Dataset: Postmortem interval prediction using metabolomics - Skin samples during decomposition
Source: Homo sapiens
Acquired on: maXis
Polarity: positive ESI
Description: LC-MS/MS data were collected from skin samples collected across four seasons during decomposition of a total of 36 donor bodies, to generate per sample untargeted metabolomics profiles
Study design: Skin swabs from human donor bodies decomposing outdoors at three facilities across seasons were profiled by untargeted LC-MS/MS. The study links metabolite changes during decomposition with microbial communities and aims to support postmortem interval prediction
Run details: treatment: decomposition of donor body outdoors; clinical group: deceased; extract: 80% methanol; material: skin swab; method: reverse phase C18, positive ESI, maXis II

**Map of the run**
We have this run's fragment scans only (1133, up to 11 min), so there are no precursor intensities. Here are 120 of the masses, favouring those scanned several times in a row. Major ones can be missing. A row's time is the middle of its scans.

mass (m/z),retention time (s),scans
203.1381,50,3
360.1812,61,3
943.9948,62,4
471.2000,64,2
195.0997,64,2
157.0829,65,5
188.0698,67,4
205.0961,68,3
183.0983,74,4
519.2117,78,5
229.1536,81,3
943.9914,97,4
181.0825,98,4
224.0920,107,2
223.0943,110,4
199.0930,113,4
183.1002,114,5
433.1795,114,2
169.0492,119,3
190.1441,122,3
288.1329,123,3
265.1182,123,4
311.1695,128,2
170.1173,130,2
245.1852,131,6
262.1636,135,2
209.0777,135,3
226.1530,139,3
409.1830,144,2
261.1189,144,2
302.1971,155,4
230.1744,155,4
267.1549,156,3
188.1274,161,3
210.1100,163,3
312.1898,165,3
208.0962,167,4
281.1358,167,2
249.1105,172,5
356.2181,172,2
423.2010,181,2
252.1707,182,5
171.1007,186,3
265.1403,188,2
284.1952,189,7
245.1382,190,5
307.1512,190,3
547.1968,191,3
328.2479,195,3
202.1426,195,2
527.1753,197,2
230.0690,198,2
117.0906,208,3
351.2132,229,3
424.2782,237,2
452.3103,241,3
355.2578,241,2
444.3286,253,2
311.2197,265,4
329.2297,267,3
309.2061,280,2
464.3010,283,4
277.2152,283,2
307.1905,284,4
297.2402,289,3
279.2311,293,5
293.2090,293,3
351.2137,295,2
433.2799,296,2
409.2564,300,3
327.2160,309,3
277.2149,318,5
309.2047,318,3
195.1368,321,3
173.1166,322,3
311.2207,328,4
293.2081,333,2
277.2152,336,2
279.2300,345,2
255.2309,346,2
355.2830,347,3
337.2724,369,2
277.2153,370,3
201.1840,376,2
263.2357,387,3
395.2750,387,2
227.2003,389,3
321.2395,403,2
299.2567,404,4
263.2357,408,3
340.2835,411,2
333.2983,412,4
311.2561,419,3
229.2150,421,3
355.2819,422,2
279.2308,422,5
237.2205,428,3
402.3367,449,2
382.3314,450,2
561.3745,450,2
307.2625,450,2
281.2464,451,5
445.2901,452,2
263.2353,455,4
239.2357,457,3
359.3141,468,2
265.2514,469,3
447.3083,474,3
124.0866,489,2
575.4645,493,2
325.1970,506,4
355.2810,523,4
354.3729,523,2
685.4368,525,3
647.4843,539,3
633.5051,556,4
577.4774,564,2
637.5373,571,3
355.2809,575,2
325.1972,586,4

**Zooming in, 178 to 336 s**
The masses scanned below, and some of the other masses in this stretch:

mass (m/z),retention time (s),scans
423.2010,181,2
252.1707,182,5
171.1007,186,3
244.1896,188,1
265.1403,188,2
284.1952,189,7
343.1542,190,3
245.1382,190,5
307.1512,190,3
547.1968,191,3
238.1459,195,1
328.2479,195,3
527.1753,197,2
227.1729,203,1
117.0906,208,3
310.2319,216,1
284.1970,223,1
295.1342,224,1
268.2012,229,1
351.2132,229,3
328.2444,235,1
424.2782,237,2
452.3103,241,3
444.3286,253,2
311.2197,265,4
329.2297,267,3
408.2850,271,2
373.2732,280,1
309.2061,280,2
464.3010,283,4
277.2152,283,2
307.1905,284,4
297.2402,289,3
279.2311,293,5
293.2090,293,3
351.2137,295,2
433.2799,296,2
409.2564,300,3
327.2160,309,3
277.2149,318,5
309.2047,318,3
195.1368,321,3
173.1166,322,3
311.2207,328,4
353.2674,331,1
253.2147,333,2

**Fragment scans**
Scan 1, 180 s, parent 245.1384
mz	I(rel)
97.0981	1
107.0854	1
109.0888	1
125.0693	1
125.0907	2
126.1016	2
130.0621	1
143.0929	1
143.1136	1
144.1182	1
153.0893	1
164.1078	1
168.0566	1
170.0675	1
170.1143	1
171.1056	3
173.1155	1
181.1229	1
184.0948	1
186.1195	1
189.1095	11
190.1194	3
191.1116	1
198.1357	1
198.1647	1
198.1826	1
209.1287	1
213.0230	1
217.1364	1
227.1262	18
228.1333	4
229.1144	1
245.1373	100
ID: Ion formula probably C12H21O5+. A better scan would help confirm this.

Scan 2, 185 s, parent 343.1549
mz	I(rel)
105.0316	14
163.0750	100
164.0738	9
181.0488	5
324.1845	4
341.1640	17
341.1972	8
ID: Tentatively Di(propylene glycol) dibenzoate, CC(COCC(C)OC(=O)c1ccccc1)OC(=O)c1ccccc1 (C20H22O5, [M+H]+). A better scan would help confirm this.
Chance of each structure for C20H22O5 [M+H]+: Di(propylene glycol) dibenzoate, CC(COCC(C)OC(=O)c1ccccc1)OC(=O)c1ccccc1 (0.55); 2-(2-benzoyloxypropoxy)propyl benzoate, CC(COC(=O)c1ccccc1)OCC(C)OC(=O)c1ccccc1 (0.07); 3-(3-benzoyloxypropoxy)propyl benzoate, O=C(OCCCOCCCOC(=O)c1ccccc1)c1ccccc1 (0.05); other (0.33)

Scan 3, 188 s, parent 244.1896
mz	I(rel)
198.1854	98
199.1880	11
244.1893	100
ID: Ion C13H26NO3+, likely [M+H]+ of C13H25NO3; structure open. Likely class: Carboxylic acids and derivatives.

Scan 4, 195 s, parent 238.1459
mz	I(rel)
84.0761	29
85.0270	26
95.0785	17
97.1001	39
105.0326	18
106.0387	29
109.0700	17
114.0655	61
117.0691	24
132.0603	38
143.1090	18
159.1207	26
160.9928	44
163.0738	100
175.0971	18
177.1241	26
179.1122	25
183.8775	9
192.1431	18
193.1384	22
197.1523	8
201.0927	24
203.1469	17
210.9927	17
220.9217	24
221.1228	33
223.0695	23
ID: Neutral losses: CH2O2 to 192.1431.

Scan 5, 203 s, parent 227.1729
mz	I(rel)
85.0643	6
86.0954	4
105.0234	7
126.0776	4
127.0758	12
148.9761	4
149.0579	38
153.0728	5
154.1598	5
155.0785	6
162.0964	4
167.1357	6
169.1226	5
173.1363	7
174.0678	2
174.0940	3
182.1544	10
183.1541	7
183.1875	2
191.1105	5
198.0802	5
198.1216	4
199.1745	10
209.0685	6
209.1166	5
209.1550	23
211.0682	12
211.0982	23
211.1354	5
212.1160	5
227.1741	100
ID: Low-mass fragments fit 154.1598 C10H20N+, 86.0954 C5H12N+.

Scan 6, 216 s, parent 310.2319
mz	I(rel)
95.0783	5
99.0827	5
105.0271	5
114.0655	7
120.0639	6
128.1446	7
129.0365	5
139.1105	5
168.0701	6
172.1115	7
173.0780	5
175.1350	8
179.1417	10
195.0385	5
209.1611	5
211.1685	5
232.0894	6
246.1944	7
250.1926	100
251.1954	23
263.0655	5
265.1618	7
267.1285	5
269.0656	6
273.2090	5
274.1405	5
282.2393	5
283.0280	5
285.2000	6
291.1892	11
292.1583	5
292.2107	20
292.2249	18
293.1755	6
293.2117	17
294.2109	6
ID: Low-mass fragments fit 128.1446 C8H18N+, 120.0639 C4H10NO3+.

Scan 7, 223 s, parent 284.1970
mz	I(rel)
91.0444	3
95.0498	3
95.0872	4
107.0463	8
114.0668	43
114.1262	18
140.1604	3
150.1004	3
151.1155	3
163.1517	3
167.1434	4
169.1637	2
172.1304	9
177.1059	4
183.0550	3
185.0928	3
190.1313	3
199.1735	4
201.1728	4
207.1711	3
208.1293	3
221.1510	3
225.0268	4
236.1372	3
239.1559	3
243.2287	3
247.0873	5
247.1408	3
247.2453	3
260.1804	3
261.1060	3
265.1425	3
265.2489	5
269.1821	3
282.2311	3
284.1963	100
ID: Low-mass fragments fit 114.1262 C7H16N+, 95.0872 C7H11+. Tentative formulas, best first: C14H26N3O3+, score 0.36.

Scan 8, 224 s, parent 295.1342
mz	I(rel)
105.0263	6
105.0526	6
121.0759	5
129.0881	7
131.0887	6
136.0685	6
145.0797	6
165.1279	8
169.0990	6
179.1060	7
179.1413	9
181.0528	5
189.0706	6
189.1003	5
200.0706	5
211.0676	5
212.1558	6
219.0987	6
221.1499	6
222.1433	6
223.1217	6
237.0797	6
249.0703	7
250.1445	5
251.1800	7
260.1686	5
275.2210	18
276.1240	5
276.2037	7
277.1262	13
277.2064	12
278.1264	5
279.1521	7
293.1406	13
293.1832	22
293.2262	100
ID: Neutral losses: H2O to 277.1262. Ion formula probably C19H19O3+. A better scan would help confirm this.

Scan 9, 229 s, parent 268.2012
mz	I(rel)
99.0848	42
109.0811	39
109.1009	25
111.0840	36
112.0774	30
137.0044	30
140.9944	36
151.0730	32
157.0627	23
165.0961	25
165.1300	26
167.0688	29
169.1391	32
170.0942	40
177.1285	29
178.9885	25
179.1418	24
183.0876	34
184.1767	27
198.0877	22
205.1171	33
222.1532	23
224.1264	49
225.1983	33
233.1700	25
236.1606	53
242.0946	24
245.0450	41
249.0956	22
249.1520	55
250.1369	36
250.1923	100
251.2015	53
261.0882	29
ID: Neutral losses: H2O to 250.1923, HNCO to 225.1983. Low-mass fragments fit 112.0774 C6H10NO+.

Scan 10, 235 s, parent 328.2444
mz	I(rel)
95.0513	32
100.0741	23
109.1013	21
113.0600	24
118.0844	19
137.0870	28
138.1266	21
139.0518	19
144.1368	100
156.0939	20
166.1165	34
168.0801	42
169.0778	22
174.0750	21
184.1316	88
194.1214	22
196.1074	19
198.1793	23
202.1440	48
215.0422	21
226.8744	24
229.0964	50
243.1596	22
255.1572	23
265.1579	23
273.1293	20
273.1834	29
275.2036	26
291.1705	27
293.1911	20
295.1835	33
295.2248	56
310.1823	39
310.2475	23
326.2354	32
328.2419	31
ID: Ion formula probably C18H34NO4+. A better scan would help confirm this.

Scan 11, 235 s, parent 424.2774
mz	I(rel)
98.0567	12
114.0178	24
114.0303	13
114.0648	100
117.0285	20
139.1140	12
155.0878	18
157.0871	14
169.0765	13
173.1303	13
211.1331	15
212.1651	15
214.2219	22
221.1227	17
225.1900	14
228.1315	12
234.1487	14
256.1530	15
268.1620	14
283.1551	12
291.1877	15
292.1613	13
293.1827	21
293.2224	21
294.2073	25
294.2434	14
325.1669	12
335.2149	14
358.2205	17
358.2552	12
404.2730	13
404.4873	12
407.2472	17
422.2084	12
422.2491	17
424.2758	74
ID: Neutral losses: HF to 404.2730. Low-mass fragments fit 114.0648 C4H8N3O+, 114.0178 C4H4NO3+.

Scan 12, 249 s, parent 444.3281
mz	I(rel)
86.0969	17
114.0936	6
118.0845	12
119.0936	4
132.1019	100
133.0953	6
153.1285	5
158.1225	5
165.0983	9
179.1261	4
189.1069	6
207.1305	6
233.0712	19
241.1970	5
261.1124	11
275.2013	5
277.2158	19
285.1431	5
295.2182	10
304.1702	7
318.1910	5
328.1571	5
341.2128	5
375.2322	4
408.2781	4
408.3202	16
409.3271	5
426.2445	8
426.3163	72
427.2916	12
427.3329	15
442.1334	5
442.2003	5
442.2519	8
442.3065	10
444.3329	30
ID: Neutral losses: H2O to 426.3163. Low-mass fragments fit 86.0969 C5H12N+.

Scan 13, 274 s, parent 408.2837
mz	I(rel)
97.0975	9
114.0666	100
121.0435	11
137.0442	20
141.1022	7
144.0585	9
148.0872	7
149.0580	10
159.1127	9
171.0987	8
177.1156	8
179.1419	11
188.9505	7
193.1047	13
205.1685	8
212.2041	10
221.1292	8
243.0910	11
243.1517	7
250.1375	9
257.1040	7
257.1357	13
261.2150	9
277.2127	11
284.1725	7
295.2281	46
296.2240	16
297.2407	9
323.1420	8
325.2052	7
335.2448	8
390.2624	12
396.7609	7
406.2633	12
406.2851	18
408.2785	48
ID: Tentative formulas, best first: C22H38N3O4+, score 0.12.

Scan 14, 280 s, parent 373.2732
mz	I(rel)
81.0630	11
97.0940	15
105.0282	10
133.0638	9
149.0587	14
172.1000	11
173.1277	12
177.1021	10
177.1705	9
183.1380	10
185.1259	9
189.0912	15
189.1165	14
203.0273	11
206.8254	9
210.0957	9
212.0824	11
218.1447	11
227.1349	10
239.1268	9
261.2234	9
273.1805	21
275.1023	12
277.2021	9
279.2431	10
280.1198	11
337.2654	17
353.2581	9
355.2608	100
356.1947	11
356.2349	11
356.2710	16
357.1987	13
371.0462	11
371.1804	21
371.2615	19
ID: Ion formula probably C24H37O3+.

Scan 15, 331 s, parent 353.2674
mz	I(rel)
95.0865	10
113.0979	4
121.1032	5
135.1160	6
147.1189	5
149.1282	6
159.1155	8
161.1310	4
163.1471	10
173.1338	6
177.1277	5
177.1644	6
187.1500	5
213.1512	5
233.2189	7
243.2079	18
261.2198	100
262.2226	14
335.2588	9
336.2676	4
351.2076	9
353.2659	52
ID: Ion C21H37O4+, likely [M+H]+ of C21H36O4; structure open.

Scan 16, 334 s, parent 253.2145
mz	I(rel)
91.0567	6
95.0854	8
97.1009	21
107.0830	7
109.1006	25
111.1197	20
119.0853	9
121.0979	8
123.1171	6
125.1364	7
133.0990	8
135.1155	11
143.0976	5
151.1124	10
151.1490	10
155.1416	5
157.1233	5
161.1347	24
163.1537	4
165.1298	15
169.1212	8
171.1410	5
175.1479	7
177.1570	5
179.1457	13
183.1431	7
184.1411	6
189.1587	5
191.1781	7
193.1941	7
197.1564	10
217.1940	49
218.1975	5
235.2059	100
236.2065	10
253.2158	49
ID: Ion formula C16H29O2+; adduct and structure open.

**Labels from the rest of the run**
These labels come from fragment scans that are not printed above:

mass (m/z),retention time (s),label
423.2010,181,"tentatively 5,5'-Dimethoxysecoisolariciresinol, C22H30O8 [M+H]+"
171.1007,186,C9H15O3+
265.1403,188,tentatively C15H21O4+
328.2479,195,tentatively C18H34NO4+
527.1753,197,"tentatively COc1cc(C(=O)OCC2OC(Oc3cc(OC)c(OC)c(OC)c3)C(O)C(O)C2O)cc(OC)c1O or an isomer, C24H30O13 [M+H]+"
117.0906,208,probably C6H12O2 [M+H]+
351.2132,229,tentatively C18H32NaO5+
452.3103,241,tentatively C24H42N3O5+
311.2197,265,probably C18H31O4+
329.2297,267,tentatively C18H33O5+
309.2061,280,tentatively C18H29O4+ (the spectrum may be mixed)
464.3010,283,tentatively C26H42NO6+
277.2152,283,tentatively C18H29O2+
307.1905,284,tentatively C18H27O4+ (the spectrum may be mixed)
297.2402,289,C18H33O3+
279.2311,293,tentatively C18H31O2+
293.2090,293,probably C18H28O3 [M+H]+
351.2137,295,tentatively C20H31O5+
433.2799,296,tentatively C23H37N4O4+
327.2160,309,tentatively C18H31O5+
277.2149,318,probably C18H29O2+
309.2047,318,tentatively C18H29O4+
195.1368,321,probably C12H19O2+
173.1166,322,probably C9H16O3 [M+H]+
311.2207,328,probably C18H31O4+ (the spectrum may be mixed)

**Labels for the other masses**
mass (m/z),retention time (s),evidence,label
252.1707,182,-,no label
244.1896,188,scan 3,probably C13H25NO3 [M+H]+
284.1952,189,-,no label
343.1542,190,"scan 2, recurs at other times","tentatively Di(propylene glycol) dibenzoate, C20H22O5 [M+H]+, usually a lab contaminant (perhaps background, or a peak's tail)"
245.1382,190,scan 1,tentatively C12H21O5+
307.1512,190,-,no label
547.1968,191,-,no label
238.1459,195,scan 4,no label
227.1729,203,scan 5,no label
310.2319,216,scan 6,no label
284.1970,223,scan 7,no label
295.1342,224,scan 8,tentatively C19H19O3+
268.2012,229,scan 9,no label
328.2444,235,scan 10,tentatively C18H34NO4+
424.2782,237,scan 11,no label
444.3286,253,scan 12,no label
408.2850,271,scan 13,no label
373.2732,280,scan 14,tentatively C24H37O3+
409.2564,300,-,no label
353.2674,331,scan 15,probably C21H36O4 [M+H]+
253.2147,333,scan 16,C16H29O2+